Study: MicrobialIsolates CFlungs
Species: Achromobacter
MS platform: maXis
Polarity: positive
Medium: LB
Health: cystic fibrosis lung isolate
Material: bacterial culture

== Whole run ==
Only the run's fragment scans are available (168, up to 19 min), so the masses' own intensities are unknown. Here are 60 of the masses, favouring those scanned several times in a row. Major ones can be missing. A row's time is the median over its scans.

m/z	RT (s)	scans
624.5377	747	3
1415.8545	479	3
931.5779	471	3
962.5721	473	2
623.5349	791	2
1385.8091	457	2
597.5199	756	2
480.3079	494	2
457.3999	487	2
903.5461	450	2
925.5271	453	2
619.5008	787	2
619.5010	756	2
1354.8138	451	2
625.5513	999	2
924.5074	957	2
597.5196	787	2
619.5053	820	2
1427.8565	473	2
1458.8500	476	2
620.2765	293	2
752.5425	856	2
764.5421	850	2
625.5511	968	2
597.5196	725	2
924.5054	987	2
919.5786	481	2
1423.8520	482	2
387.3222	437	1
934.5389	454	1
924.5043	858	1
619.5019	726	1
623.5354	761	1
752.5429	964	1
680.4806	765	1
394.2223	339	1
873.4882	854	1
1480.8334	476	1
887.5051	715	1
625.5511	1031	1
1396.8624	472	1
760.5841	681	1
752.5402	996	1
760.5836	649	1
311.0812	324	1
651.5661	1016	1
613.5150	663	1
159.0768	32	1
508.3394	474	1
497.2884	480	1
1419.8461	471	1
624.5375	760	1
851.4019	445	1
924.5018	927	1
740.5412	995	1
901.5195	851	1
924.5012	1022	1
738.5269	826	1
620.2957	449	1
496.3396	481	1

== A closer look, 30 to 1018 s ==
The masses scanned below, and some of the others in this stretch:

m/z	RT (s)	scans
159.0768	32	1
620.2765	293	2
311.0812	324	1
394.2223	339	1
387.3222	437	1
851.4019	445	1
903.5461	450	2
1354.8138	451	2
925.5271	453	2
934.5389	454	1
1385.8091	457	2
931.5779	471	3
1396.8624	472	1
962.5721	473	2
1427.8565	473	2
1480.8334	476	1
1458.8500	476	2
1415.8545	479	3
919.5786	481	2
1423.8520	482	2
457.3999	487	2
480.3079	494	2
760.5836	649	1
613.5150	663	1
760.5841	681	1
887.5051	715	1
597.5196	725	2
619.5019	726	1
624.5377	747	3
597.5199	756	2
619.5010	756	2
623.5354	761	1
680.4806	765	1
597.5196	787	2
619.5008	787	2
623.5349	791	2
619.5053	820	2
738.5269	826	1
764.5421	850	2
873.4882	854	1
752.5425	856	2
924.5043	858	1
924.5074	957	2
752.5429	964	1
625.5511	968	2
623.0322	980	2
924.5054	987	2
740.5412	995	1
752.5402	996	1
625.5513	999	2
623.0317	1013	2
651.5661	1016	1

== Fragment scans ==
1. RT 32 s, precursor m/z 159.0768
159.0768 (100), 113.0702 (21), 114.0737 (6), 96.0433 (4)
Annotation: Likely formula C6H10N2O3 ([M+H]+, ion C6H11N2O3+). Class: Carboxylic acids and derivatives.
Ranked candidates for C6H10N2O3 [M+H]+: 0.15 5-hydroxyectoine, CC1=NC(C(=O)O)C(O)CN1 | 0.85 other
Assigned peaks: 96.0433 = C5H6NO+ (CH5NO2 lost) | 113.0702 = C5H9N2O+ (CH2O2 lost) | 159.0768 = precursor

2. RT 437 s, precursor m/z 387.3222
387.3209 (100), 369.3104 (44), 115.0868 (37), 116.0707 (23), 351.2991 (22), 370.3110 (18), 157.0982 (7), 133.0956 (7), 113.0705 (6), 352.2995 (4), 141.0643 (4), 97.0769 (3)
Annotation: [M+H]+ of C21H42N2O4; a weak lead is 3-hydroxyhexadecanoyl ornithine, CCCCCCCCCCCCCC(O)CC(=O)NC(CCCN)C(=O)O or something close to it. Class: Carboxylic acids and derivatives.
Assigned peaks: 97.0769 = C5H9N2+ | 113.0705 = C5H9N2O+ | 115.0868 = C5H11N2O+ | 116.0707 = C5H10NO2+ | 133.0956 = C5H13N2O2+ | 141.0643 = C6H9N2O2+ | 157.0982 = C7H13N2O2+ | 351.2991 = C21H39N2O2+ (2 H2O lost) | 369.3104 = C21H41N2O3+ (H2O lost) | 387.3209 = precursor

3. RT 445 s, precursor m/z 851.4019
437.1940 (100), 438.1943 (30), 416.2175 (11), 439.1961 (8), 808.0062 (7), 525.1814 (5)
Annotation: Ion formula probably C48H60NaO12+.

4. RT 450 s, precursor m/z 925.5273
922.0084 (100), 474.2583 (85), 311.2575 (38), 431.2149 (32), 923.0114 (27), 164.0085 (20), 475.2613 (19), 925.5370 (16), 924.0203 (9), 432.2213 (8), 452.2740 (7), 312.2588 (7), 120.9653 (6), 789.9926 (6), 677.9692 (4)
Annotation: Ion formula probably C42H84N2NaO14P2+. This ion alone may not settle the call.
Assigned peaks: 164.0085 = C2H8NNaO4P+ | 925.5370 = precursor

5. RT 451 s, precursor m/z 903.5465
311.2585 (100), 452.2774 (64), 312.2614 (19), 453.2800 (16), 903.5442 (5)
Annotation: Ion formula probably C42H85N2O14P2+. Class: Glycerophospholipids.

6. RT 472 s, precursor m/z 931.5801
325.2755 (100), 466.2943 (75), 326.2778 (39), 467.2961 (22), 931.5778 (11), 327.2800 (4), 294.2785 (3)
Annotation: Ion formula probably C44H89N2O14P2+. Class: Glycerophospholipids.

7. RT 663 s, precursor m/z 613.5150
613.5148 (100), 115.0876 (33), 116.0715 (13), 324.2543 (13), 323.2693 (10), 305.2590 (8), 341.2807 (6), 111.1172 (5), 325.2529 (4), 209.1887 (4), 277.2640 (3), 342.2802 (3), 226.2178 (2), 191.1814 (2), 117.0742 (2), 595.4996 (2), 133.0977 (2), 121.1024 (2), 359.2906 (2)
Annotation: Likely formula C35H68N2O6 ([M+H]+, ion C35H69N2O6+). Class: Carboxylic acids and derivatives.
Ranked candidates for C35H68N2O6 [M+H]+: 0.20 CCCCCCCCCCCCCC(O)CC(=O)OC(CCCCCCCCCCC)CC(=O)NC(CCCN)C(=O)O (in silico) | 0.80 other
Assigned peaks: 111.1172 = C8H15+ | 115.0876 = C5H11N2O+ | 116.0715 = C5H10NO2+ | 121.1024 = C9H13+ | 133.0977 = C5H13N2O2+ | 209.1887 = C14H25O+ | 226.2178 = C14H28NO+ | 277.2640 = C18H33N2+ | 305.2590 = C19H33N2O+ | 323.2693 = C19H35N2O2+ | 324.2543 = C19H34NO3+ | 325.2529 = C23H33O+ | 341.2807 = C19H37N2O3+ | 359.2906 = C19H39N2O4+ | 595.4996 = C35H67N2O5+ (H2O lost) | 613.5148 = precursor

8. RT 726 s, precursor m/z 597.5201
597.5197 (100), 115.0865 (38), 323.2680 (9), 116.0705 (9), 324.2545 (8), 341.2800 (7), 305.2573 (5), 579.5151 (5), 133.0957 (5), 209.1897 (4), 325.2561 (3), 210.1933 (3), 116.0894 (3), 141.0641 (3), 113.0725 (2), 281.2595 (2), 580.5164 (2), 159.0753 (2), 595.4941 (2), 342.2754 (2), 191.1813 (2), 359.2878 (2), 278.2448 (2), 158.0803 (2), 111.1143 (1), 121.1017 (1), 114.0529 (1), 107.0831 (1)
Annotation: Likely formula C35H68N2O5 ([M+H]+, ion C35H69N2O5+). Class: Carboxylic acids and derivatives.
Ranked candidates for C35H68N2O5 [M+H]+: 0.19 CCCCCCCCCCCCCCCC(=O)OC(CCCCCCCCCCC)CC(=O)NC(CCCN)C(=O)O (in silico) | 0.04 CCCCCCCCCCCCCCCC(=O)OC(CCCCCC)CCCCCCC(=O)NC(CCCN)C(=O)O | 0.03 CCCCCCCCCCCCCCCC(=O)NCCCC(NC(=O)CC(O)CCCCCCCCCCC)C(=O)O (in silico) | 0.74 other
Assigned peaks: 115.0865 = C5H11N2O+ | 116.0705 = C5H10NO2+ | 133.0957 = C5H13N2O2+ | 141.0641 = C6H9N2O2+ | 158.0803 = C7H12NO3+ | 159.0753 = C6H11N2O3+ | 209.1897 = C14H25O+ | 278.2448 = C18H32NO+ | 281.2595 = C17H33N2O+ | 305.2573 = C19H33N2O+ | 323.2680 = C19H35N2O2+ | 324.2545 = C19H34NO3+ | 341.2800 = C19H37N2O3+ | 359.2878 = C19H39N2O4+ | 597.5197 = precursor

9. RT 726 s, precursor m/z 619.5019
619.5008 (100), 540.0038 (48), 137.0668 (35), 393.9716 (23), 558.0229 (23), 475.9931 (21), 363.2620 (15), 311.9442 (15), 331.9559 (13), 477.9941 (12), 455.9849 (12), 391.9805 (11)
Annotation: Elutes with scan 8, and together they fit one molecule, C35H68N2O5, as [M+H]+ there and [M+Na]+ here. So this ion is probably C35H68N2NaO5+.

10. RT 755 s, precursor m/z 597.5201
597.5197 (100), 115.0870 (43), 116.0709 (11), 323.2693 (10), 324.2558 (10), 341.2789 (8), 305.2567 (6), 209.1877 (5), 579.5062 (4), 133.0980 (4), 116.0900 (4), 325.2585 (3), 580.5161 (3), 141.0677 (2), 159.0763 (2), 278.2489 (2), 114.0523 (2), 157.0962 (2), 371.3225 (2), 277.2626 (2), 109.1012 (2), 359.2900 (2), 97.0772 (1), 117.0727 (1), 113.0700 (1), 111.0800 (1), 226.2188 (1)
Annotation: Likely formula C35H68N2O5 ([M+H]+, ion C35H69N2O5+). Class: Carboxylic acids and derivatives.
Ranked candidates for C35H68N2O5 [M+H]+: 0.19 CCCCCCCCCCCCCCCC(=O)OC(CCCCCCCCCCC)CC(=O)NC(CCCN)C(=O)O (in silico) | 0.04 CCCCCCCCCCCCCCCC(=O)OC(CCCCCC)CCCCCCC(=O)NC(CCCN)C(=O)O | 0.03 CCCCCCCCCCCCCCCC(=O)NCCCC(NC(=O)CC(O)CCCCCCCCCCC)C(=O)O (in silico) | 0.74 other
Assigned peaks: 115.0870 = C5H11N2O+ | 116.0709 = C5H10NO2+ | 133.0980 = C5H13N2O2+ | 157.0962 = C7H13N2O2+ | 159.0763 = C6H11N2O3+ | 209.1877 = C14H25O+ | 278.2489 = C18H32NO+ | 305.2567 = C19H33N2O+ | 323.2693 = C19H35N2O2+ | 341.2789 = C19H37N2O3+ | 579.5062 = C35H67N2O4+ (H2O lost) | 597.5197 = precursor

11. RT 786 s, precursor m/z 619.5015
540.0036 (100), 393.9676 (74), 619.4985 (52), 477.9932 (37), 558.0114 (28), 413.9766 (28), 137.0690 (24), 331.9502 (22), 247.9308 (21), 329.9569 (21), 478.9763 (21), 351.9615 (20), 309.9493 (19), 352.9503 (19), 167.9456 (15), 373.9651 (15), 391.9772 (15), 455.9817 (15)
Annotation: Ion formula C35H68N2NaO5+; adduct and structure open. This ion alone may not settle the call. Much of the strong signal is not assigned to this ion.

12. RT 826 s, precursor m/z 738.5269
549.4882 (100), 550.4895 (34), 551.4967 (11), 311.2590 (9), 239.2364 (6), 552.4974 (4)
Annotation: Fragments are those of a phosphatidylglycerol (or its isomer BMP). Mass fits PG 32:1, C38H73O10P, as [M+NH4]+.
Assigned peaks: 239.2364 = C16H31O+ | 311.2590 = C19H35O3+ | 549.4882 = C35H65O4+

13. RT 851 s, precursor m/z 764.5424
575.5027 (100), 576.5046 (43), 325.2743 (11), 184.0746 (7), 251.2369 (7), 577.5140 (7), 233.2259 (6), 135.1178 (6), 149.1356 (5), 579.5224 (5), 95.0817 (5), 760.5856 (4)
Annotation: Fragments are those of a phosphatidylglycerol (or its isomer BMP). Mass fits PG 34:2, C40H75O10P, as [M+NH4]+. Only the total of carbons and double bonds is known.
Assigned peaks: 135.1178 = C10H15+ | 233.2259 = C17H29+ | 251.2369 = C17H31O+ | 325.2743 = C20H37O3+ | 575.5027 = C37H67O4+

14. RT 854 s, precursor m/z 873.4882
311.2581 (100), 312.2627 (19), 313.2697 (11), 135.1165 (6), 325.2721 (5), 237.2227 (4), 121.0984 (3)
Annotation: Ion formula probably C41H79O15P2+. Class: Glycerophospholipids.
Assigned peaks: 135.1165 = C10H15+ | 237.2227 = C16H29O+ | 311.2581 = C19H35O3+ | 325.2721 = C20H37O3+

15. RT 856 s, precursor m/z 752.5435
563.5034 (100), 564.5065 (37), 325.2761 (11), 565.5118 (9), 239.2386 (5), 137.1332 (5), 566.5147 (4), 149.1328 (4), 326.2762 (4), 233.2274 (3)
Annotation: Ion formula probably C39H79NO10P+. Class: Glycerophospholipids.
Assigned peaks: 137.1332 = C10H17+ | 239.2386 = C16H31O+ | 563.5034 = C36H67O4+

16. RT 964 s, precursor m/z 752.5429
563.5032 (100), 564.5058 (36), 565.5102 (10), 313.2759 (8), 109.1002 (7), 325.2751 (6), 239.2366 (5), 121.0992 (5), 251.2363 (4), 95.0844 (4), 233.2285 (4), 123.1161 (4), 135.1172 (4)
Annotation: Ion formula probably C39H79NO10P+. Class: Glycerophospholipids.
Assigned peaks: 95.0844 = C7H11+ | 109.1002 = C8H13+ | 239.2366 = C16H31O+ | 251.2363 = C17H31O+ | 325.2751 = C20H37O3+ | 563.5032 = C36H67O4+

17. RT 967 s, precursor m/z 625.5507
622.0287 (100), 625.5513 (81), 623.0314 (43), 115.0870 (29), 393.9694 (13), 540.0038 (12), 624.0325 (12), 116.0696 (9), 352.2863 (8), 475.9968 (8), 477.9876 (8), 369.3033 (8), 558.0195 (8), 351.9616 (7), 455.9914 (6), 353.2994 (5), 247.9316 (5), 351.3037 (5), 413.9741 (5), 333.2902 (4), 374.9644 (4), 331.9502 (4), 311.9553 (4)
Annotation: Ion formula C37H73N2O5+; adduct and structure open. Much of the strong signal is not assigned to this ion.

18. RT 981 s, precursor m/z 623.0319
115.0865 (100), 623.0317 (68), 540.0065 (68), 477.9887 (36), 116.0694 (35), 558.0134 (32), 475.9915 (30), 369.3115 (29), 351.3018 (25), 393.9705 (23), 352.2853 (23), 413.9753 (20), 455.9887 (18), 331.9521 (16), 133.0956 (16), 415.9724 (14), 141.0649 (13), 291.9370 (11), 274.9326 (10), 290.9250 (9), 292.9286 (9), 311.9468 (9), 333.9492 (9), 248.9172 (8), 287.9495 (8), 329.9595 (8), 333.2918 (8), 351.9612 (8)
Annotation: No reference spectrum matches. Formula: undetermined. Small ions: 133.0956 C5H13N2O2+, 116.0694 C5H10NO2+, 115.0865 C5H11N2O+.

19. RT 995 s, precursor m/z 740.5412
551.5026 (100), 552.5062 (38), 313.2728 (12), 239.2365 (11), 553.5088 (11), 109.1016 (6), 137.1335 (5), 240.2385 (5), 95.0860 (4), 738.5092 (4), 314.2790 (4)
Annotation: PG 32:0, C38H75O10P, [M+NH4]+; phosphatidylglycerol (or its isomer BMP) by its class-specific fragments. Only the total of carbons and double bonds is known.
Assigned peaks: 95.0860 = C7H11+ | 109.1016 = C8H13+ | 137.1335 = C10H17+ | 239.2365 = C16H31O+ | 313.2728 = C19H37O3+ | 551.5026 = C35H67O4+

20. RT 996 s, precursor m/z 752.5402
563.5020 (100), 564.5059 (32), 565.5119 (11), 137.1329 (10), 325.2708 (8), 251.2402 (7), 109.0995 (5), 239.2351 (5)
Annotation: Ion formula probably C39H79NO10P+. Class: Glycerophospholipids.
Assigned peaks: 109.0995 = C8H13+ | 137.1329 = C10H17+ | 239.2351 = C16H31O+ | 325.2708 = C20H37O3+ | 563.5020 = C36H67O4+

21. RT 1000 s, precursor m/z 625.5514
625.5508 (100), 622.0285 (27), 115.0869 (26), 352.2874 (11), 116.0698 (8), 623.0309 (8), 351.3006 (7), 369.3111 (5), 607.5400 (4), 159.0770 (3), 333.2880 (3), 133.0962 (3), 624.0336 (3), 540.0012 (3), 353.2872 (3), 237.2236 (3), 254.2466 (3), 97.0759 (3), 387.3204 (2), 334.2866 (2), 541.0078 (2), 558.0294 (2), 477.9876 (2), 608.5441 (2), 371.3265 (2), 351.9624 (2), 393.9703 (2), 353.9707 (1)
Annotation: Ion formula C37H73N2O5+; adduct and structure open. Class: Carboxylic acids and derivatives.
Assigned peaks: 97.0759 = C5H9N2+ | 115.0869 = C5H11N2O+ | 116.0698 = C5H10NO2+ | 133.0962 = C5H13N2O2+ | 159.0770 = C6H11N2O3+ | 254.2466 = C16H32NO+ | 333.2880 = C21H37N2O+ | 351.3006 = C21H39N2O2+ | 352.2874 = C21H38NO3+ | 369.3111 = C21H41N2O3+ | 371.3265 = C21H43N2O3+ | 387.3204 = C21H43N2O4+ | 607.5400 = C37H71N2O4+ (H2O lost) | 625.5508 = precursor

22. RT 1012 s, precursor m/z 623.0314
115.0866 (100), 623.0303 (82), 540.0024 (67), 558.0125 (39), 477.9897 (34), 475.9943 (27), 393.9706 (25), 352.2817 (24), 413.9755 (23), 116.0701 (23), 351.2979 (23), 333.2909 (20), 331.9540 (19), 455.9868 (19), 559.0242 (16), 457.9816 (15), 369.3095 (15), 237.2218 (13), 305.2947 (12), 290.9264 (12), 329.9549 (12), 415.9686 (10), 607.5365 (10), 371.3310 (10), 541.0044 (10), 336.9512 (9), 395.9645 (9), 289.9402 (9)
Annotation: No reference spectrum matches. Formula: undetermined. Small ions: 116.0701 C5H10NO2+, 115.0866 C5H11N2O+.

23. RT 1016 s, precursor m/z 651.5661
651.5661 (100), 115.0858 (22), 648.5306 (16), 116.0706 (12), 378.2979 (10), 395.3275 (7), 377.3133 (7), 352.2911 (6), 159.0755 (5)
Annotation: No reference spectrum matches. Formula: undetermined. Small ions: 116.0706 C5H10NO2+, 115.0858 C5H11N2O+.

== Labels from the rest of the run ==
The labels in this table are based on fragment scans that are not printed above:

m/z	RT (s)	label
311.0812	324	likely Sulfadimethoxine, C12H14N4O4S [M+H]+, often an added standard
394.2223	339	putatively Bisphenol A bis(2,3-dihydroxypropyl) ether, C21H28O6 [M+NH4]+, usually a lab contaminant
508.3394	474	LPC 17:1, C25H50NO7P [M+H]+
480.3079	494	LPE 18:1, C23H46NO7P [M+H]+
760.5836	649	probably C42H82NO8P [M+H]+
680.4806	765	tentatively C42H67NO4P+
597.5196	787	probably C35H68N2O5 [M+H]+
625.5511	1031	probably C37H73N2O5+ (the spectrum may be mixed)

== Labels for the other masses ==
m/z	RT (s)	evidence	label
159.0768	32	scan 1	probably C6H10N2O3 [M+H]+
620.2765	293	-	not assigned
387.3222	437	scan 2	tentatively 3-hydroxyhexadecanoyl ornithine or an isomer, C21H42N2O4 [M+H]+
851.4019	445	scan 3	tentatively C48H60NaO12+
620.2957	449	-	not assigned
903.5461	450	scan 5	tentatively C42H85N2O14P2+
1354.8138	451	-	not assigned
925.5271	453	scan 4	tentatively C42H84N2NaO14P2+
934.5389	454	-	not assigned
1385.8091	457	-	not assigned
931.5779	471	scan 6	tentatively C44H89N2O14P2+
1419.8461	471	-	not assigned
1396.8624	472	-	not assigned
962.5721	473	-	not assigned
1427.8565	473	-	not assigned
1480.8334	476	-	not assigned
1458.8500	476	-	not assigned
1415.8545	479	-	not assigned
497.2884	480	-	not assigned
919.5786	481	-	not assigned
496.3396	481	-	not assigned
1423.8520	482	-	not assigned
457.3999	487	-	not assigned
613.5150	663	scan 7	probably C35H68N2O6 [M+H]+
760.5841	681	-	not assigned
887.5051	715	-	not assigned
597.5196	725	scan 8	probably C35H68N2O5 [M+H]+
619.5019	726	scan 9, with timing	probably [M+Na]+ of the molecule that gives 597.5196 (C35H68N2O5)
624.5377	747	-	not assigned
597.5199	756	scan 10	probably C35H68N2O5 [M+H]+
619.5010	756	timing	probably [M+Na]+ of the molecule that gives 597.5199 (C35H68N2O5)
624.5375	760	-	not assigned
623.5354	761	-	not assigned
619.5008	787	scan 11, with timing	probably [M+Na]+ of the molecule that gives 597.5196 (C35H68N2O5)
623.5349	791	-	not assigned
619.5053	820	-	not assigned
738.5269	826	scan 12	PG 32:1 or its isomer BMP, C38H73O10P [M+NH4]+
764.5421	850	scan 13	PG 34:2 or its isomer BMP, C40H75O10P [M+NH4]+
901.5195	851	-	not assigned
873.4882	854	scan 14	tentatively C41H79O15P2+
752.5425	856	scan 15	tentatively C39H79NO10P+
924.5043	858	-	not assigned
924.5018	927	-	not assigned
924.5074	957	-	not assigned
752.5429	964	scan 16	tentatively C39H79NO10P+
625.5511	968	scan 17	probably C37H73N2O5+ (the spectrum may be mixed)
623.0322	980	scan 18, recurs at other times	not assigned (perhaps background, or a peak's tail)
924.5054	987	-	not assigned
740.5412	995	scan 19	PG 32:0 or its isomer BMP, C38H75O10P [M+NH4]+
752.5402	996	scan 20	tentatively C39H79NO10P+
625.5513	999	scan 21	C37H73N2O5+
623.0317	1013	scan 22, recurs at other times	not assigned (perhaps background, or a peak's tail)
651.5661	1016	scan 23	not assigned
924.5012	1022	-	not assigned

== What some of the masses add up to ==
- At 725 s, 2 masses probably come from one molecule, C35H68N2O5: 597.5196 [M+H]+ and 619.5019 [M+Na]+.
- At 756 s, 2 masses probably come from one molecule, C35H68N2O5: 597.5199 [M+H]+ and 619.5010 [M+Na]+.
- At 787 s, 2 masses probably come from one molecule, C35H68N2O5: 597.5196 [M+H]+ and 619.5008 [M+Na]+.